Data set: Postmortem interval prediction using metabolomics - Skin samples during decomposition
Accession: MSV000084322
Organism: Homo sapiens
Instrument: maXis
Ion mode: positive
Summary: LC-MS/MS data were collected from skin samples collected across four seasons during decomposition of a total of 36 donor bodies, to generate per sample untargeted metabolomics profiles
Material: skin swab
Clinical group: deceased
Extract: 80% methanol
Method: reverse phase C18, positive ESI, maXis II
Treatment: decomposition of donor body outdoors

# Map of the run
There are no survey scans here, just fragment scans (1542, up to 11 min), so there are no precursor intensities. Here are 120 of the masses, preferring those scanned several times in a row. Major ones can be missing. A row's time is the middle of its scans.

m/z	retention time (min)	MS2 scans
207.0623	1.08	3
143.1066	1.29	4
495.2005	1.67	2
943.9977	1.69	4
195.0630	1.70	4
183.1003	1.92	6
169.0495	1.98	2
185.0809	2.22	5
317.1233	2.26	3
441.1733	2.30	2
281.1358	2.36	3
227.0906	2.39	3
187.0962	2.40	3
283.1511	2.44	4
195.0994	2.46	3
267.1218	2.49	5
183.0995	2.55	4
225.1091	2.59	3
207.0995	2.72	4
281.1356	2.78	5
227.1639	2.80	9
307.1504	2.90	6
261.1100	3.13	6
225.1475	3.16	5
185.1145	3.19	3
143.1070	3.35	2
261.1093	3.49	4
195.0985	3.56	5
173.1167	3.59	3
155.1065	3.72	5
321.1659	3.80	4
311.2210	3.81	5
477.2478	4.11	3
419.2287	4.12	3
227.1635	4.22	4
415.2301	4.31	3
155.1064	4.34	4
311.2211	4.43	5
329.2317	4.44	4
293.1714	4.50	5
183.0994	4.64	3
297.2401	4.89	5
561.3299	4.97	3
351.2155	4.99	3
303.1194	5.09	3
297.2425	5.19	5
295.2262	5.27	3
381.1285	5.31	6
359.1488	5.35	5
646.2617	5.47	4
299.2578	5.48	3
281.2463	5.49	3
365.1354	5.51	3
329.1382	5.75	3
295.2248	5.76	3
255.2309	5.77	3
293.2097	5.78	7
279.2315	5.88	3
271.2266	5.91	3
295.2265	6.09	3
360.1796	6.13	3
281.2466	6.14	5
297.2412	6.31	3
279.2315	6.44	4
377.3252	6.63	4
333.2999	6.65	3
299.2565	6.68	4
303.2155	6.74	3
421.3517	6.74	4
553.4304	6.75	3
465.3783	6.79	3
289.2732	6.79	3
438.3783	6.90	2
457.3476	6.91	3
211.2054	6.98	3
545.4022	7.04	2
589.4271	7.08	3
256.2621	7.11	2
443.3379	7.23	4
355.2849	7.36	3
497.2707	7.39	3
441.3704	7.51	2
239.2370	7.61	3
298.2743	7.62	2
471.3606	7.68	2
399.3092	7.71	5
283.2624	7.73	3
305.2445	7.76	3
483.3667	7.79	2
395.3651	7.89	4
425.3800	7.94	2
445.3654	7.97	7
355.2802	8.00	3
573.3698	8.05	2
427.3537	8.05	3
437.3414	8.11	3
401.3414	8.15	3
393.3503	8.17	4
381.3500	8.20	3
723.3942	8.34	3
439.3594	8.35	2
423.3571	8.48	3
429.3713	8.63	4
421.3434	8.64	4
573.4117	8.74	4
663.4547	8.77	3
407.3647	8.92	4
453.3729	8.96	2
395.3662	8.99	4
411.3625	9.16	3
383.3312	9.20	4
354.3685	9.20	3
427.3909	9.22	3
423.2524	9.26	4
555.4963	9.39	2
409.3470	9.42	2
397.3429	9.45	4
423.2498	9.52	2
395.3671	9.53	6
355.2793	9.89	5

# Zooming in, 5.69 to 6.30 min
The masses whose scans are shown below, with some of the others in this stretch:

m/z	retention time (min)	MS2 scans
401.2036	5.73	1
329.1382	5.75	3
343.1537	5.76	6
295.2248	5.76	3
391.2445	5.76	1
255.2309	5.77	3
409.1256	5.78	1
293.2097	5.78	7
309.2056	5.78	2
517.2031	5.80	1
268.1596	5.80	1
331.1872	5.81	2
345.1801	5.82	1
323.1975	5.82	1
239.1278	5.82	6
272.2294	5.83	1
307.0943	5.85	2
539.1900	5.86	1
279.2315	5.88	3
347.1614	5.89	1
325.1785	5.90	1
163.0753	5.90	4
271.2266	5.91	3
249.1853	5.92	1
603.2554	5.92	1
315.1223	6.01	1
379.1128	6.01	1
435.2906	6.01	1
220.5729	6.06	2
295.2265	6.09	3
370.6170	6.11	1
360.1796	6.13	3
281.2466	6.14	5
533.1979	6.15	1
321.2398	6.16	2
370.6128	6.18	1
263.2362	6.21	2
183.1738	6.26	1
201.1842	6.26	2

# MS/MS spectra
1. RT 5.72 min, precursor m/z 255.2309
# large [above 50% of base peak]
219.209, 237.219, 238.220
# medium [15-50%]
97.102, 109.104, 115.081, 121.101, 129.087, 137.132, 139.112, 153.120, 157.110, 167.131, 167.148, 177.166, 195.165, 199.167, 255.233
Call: Composition C16H31O2+; not identified further. Some main peaks are unassigned, so the spectrum may be mixed.

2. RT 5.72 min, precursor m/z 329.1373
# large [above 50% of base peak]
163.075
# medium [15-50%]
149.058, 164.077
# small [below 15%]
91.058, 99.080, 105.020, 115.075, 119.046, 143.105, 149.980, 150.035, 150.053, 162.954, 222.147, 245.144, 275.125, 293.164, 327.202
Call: Tentatively 2-(2-benzoyloxyethoxy)ethyl 4-methylbenzoate, Cc1ccc(C(=O)OCCOCCOC(=O)c2ccccc2)cc1 (C19H20O5, [M+H]+). (p = 0.58).
Candidates for C19H20O5 [M+H]+, with the chance of each:
- 2-(2-benzoyloxyethoxy)ethyl 4-methylbenzoate, Cc1ccc(C(=O)OCCOCCOC(=O)c2ccccc2)cc1: 58%
- other: 42%
Peak formulas, by exact mass:
- 163.075 C10H11O2+
- 149.058 C9H9O2+

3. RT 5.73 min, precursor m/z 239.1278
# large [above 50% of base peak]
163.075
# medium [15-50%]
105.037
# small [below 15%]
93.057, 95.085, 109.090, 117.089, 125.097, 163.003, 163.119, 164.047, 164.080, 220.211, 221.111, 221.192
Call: C13H19O4+; most likely C13H18O4 as [M+H]+. No structure assigned. A better scan would help confirm this. (p = 0.92).
Peak formulas, by exact mass:
- 163.075 C10H11O2+ loss of C3H8O2
- 95.085 C7H11+

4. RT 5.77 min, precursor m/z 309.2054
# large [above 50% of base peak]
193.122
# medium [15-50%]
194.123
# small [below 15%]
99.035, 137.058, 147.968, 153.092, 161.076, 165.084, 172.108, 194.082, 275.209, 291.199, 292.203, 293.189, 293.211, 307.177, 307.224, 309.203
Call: Best ion formula, uncertain: C18H29O4+. A better scan would help confirm this. (p = 0.80).
Peak formulas, by exact mass:
- 309.203 C18H29O4+ precursor
- 193.122 C12H17O2+
- 153.092 C9H13O2+

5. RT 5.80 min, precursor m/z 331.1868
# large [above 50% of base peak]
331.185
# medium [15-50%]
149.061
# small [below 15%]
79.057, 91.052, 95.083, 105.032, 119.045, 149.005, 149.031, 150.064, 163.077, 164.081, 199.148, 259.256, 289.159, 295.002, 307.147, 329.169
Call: Tentatively 2-(2-heptoxyethoxy)ethyl benzoate, CCCCCCCOCCOCCOC(=O)c1ccccc1 (C18H28O4, [M+Na]+). A better scan would help confirm this. (p = 0.52).
Candidates for C18H28O4 [M+Na]+, with the chance of each:
- 2-(2-heptoxyethoxy)ethyl benzoate, CCCCCCCOCCOCCOC(=O)c1ccccc1: 52%
- other: 48%
Peak formulas, by exact mass:
- 331.185 C18H28NaO4+ precursor
- 163.077 C10H11O2+
- 149.061 C9H9O2+
- 119.045 C6H8NaO+

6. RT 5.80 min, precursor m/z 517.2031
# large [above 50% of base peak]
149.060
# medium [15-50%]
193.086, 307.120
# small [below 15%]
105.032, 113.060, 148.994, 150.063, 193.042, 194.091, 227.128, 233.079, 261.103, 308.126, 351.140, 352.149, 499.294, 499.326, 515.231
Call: Best ion formula, uncertain: C27H33O10+. (p = 0.86). Class: Benzene and substituted derivatives. A better scan would help confirm this.
Candidates for C27H32O10 [M+H]+, with the chance of each:
- O=C(CCCC(=O)OCCOCCOC(=O)c1ccccc1)OCCOCCOC(=O)c1ccccc1 (in silico): 12%
- CC(C)(C(=O)OCCOCCOC(=O)c1ccccc1)C(=O)OCCOCCOC(=O)c1ccccc1 (in silico): 3%
- other: 85%
Peak formulas, by exact mass:
- 307.120 C16H19O6+
- 233.079 C13H13O4+
- 193.086 C11H13O3+
- 149.060 C9H9O2+
- 105.032 C7H5O+

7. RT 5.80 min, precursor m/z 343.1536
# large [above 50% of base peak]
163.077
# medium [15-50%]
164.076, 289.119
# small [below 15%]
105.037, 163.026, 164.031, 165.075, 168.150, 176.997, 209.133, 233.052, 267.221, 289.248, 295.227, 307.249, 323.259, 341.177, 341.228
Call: [M+H]+ of C20H22O5, probably Di(propylene glycol) dibenzoate, CC(COCC(C)OC(=O)c1ccccc1)OC(=O)c1ccccc1. (p = 0.82).
Candidates for C20H22O5 [M+H]+, with the chance of each:
- Di(propylene glycol) dibenzoate, CC(COCC(C)OC(=O)c1ccccc1)OC(=O)c1ccccc1: 82%
- 2-(2-benzoyloxypropoxy)propyl benzoate, CC(COC(=O)c1ccccc1)OCC(C)OC(=O)c1ccccc1: 6%
- other: 12%
Peak formulas, by exact mass:
- 289.119 C20H17O2+ loss of 3 H2O
- 209.133 C16H17+
- 165.075 C6H13O5+
- 163.077 C10H11O2+

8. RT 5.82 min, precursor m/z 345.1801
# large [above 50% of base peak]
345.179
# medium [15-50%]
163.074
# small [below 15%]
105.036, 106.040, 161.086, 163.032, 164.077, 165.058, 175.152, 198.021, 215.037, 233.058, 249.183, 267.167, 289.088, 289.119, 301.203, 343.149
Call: Best ion formula, uncertain: C19H25N2O4+. (p = 0.57).
Peak formulas, by exact mass:
- 345.179 C19H25N2O4+ precursor
- 289.119 C15H17N2O4+ loss of C4H8
- 249.183 C16H25O2+ loss of C3N2O2
- 233.058 C11H9N2O4+
- 163.074 C10H11O2+

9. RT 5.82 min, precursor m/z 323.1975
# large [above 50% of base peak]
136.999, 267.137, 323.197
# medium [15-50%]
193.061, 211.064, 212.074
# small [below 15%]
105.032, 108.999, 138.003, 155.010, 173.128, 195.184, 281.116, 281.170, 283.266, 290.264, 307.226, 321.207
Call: Tentatively butyl 3-dibutoxyphosphorylpropanoate, CCCCOC(=O)CCP(=O)(OCCCC)OCCCC (C15H31O5P, [M+H]+). (p = 0.68). Class: Organic phosphonic acids and derivatives. A better scan would help confirm this.
Candidates for C15H31O5P [M+H]+, with the chance of each:
- butyl 3-dibutoxyphosphorylpropanoate, CCCCOC(=O)CCP(=O)(OCCCC)OCCCC: 68%
- other: 32%
Peak formulas, by exact mass:
- 323.197 C15H32O5P+ precursor
- 267.137 C11H24O5P+ loss of C4H8
- 193.061 C7H14O4P+
- 155.010 C3H8O5P+
- 136.999 C3H6O4P+

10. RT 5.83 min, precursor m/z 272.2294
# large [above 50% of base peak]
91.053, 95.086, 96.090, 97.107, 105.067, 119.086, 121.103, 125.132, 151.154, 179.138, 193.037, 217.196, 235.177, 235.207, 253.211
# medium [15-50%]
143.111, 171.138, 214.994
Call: Unknown.

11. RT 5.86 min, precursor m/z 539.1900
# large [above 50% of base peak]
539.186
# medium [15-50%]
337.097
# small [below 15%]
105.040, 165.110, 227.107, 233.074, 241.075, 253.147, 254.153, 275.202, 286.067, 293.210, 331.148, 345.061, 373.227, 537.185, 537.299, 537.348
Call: Best ion formula, uncertain: C27H32NaO10+. Another ion of the same compound would help confirm this.

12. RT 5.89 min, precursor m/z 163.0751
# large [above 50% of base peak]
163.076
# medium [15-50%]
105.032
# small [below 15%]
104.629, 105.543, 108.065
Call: Composition C10H11O2+; not identified further. A better scan would help confirm this. (p = 0.98).
Candidates for C10H10O2 [M+H]+, with the chance of each:
- Benzoylacetone, CC(=O)CC(=O)c1ccccc1: 26%
- Allyl benzoate, C=CCOC(=O)c1ccccc1: 18%
- other: 56%
Peak formulas, by exact mass:
- 163.076 C10H11O2+ precursor
- 105.032 C7H5O+ loss of C3H6O

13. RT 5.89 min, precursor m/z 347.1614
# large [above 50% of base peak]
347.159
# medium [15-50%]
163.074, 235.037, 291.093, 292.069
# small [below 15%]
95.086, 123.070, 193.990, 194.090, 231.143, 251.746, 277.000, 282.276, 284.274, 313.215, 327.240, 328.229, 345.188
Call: Comes out with scan 5, and the two masses fit one molecule, C18H28O4, as [M+Na]+ there and [M+K]+ here. From this scan alone: Best ion formula, uncertain: C14H29NaO6P+. Another ion of the same compound would help confirm this.

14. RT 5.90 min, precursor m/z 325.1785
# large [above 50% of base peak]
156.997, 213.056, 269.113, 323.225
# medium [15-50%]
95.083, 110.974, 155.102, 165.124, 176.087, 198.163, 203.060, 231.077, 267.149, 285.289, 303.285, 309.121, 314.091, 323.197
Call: Best ion formula, uncertain: C14H30O6P+. A better scan would help confirm this. Some main peaks are unassigned, so the spectrum may be mixed.

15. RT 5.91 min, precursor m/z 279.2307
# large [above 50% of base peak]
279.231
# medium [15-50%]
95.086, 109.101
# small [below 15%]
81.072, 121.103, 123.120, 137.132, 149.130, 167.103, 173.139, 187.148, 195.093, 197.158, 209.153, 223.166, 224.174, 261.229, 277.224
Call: Composition C18H31O2+; not identified further.

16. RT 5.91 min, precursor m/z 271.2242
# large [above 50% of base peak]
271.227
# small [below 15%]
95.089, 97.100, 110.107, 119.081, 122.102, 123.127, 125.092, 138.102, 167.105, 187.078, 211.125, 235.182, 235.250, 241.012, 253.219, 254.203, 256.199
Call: Best ion formula, uncertain: C16H31O3+. A better scan would help confirm this.

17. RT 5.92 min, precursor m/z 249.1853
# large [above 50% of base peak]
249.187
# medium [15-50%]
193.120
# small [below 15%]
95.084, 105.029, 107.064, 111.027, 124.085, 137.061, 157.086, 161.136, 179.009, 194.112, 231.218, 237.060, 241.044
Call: Composition C16H25O2+; not identified further. A better scan would help confirm this.

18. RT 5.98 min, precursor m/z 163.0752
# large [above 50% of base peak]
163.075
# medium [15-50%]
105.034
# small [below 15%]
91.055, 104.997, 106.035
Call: C10H11O2+; most likely C10H10O2 as [M+H]+. No structure assigned. (p = 0.81).
Candidates for C10H10O2 [M+H]+, with the chance of each:
- Allyl benzoate, C=CCOC(=O)c1ccccc1: 25%
- 1-(7-methoxycyclohepta-1,3,4,6-tetraen-1-yl)ethanone, COC1=CC=C=CC=C1C(C)=O: 17%
- Benzoylacetone, CC(=O)CC(=O)c1ccccc1: 16%
- other: 42%
Peak formulas, by exact mass:
- 163.075 C10H11O2+ precursor
- 105.034 C7H5O+ loss of C3H6O

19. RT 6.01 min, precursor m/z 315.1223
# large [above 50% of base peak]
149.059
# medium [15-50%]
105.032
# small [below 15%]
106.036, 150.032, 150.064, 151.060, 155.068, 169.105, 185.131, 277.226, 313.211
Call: [M+H]+ of C18H18O5, probably Diethylene glycol dibenzoate, O=C(OCCOCCOC(=O)c1ccccc1)c1ccccc1. (p = 0.84).
Candidates for C18H18O5 [M+H]+, with the chance of each:
- Diethylene glycol dibenzoate, O=C(OCCOCCOC(=O)c1ccccc1)c1ccccc1: 84%
- other: 16%
Peak formulas, by exact mass:
- 149.059 C9H9O2+
- 105.032 C7H5O+ benzoyl

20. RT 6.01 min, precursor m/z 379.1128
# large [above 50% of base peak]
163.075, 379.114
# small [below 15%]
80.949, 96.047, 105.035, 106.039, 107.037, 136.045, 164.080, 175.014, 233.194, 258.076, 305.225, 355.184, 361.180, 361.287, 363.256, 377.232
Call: Best ion formula, uncertain: C20H20NaO6+. A better scan would help confirm this. (p = 0.77).
Peak formulas, by exact mass:
- 379.114 C20H20NaO6+ precursor
- 163.075 C10H11O2+
- 105.035 C7H5O+

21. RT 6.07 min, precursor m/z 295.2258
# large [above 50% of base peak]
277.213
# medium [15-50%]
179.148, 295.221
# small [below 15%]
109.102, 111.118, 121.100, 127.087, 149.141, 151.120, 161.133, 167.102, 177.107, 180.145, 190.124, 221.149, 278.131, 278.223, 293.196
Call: Composition C18H31O3+; not identified further.

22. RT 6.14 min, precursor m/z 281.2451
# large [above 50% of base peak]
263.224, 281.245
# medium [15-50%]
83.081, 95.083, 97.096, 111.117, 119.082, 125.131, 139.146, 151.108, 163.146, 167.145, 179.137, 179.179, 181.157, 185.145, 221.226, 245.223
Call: Composition C18H33O2+; not identified further. A better scan would help confirm this. Some main peaks are unassigned, so the spectrum may be mixed.

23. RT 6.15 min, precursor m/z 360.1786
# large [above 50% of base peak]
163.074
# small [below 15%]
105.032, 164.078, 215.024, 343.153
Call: Tentatively Di(propylene glycol) dibenzoate, CC(COCC(C)OC(=O)c1ccccc1)OC(=O)c1ccccc1 (C20H22O5, [M+NH4]+). (p = 0.63). Class: Benzene and substituted derivatives.
Candidates for C20H22O5 [M+NH4]+, with the chance of each:
- Di(propylene glycol) dibenzoate, CC(COCC(C)OC(=O)c1ccccc1)OC(=O)c1ccccc1: 63%
- 2-(2-benzoyloxypropoxy)propyl benzoate, CC(COC(=O)c1ccccc1)OCC(C)OC(=O)c1ccccc1: 14%
- 2-(1-benzoyloxypropan-2-yloxy)propyl benzoate, CC(COC(=O)c1ccccc1)OC(C)COC(=O)c1ccccc1: 6%
- 3-(3-benzoyloxypropoxy)propyl benzoate, O=C(OCCCOCCCOC(=O)c1ccccc1)c1ccccc1: 4%
- other: 13%
Peak formulas, by exact mass:
- 163.074 C10H11O2+
- 105.032 C7H5O+

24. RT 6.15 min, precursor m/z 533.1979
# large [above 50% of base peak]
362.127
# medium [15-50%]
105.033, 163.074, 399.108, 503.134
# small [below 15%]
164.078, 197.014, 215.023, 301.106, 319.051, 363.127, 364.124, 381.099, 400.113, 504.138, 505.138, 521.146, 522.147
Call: Best ion formula, uncertain: C26H26FN8O4+. A better scan would help confirm this. (p = 0.67).
Candidates for C26H25FN8O4 [M+H]+, with the chance of each:
- C#CCN(Cc1cc2c(=O)[nH]c(C)nc2cc1C)c1ccc(C(=O)NC(CCc2nn[nH]n2)C(=O)O)c(F)c1: 50%
- other: 50%

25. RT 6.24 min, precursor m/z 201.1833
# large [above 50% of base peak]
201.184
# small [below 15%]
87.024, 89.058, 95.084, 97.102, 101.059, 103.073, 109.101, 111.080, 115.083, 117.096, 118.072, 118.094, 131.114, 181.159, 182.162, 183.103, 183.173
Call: Best ion formula, uncertain: C12H25O2+.

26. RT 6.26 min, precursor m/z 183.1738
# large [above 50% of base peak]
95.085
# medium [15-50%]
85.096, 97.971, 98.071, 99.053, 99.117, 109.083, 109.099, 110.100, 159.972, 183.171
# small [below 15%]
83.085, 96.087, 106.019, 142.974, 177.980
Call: C12H23O+; most likely C12H22O as [M+H]+. No structure assigned.

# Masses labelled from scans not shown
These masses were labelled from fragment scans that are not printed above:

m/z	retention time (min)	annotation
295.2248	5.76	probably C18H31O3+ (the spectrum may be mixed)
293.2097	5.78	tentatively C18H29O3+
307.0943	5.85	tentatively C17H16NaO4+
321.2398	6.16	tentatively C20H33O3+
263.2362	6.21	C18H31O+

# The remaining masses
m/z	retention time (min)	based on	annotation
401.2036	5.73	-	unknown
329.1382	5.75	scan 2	tentatively 2-(2-benzoyloxyethoxy)ethyl 4-methylbenzoate, C19H20O5 [M+H]+, usually a lab contaminant
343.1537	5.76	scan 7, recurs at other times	likely Di(propylene glycol) dibenzoate, C20H22O5 [M+H]+, usually a lab contaminant (perhaps background, or a peak's tail)
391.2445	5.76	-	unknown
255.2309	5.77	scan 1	probably C16H31O2+ (the spectrum may be mixed)
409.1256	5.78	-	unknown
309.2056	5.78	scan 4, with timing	probably [M+H]+ of the molecule that gives 331.1872 (tentatively 2-(2-heptoxyethoxy)ethyl benzoate), usually a lab contaminant
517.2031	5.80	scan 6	tentatively C27H33O10+
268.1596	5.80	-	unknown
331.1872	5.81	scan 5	tentatively 2-(2-heptoxyethoxy)ethyl benzoate, C18H28O4 [M+Na]+, usually a lab contaminant
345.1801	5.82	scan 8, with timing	tentatively C19H25N2O4+, though it may just be [M+Na]+ of the molecule that gives 323.1975 (tentatively butyl 3-dibutoxyphosphorylpropanoate), usually a lab contaminant
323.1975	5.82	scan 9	tentatively butyl 3-dibutoxyphosphorylpropanoate, C15H31O5P [M+H]+, usually a lab contaminant
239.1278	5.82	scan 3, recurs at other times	probably C13H18O4 [M+H]+ (perhaps background, or a peak's tail)
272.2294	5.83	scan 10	unknown
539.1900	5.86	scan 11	tentatively C27H32NaO10+
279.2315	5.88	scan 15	probably C18H31O2+
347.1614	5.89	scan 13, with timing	tentatively C14H29NaO6P+, though it may just be [M+K]+ of the molecule that gives 331.1872 (tentatively 2-(2-heptoxyethoxy)ethyl benzoate), usually a lab contaminant
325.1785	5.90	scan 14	tentatively C14H30O6P+ (the spectrum may be mixed)
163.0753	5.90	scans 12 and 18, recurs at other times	probably C10H10O2 [M+H]+ (perhaps background, or a peak's tail)
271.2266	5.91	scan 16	tentatively C16H31O3+
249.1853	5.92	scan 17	probably C16H25O2+
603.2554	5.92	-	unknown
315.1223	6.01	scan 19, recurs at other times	likely Diethylene glycol dibenzoate, C18H18O5 [M+H]+, usually a lab contaminant (perhaps background, or a peak's tail)
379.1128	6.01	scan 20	tentatively C20H20NaO6+
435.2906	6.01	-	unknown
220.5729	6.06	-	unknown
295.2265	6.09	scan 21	probably C18H31O3+
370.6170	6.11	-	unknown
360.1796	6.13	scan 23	tentatively Di(propylene glycol) dibenzoate, C20H22O5 [M+NH4]+, usually a lab contaminant
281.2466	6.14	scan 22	probably C18H33O2+ (the spectrum may be mixed)
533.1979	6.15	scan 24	tentatively C26H26FN8O4+
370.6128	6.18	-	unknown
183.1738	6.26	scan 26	probably C12H22O [M+H]+
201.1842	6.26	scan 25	tentatively C12H25O2+

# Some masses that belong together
- At 5.81 min, 2 masses probably come from one molecule, tentatively 2-(2-heptoxyethoxy)ethyl benzoate (C18H28O4), usually a lab contaminant: 331.1872 [M+Na]+ and 309.2056 [M+H]+.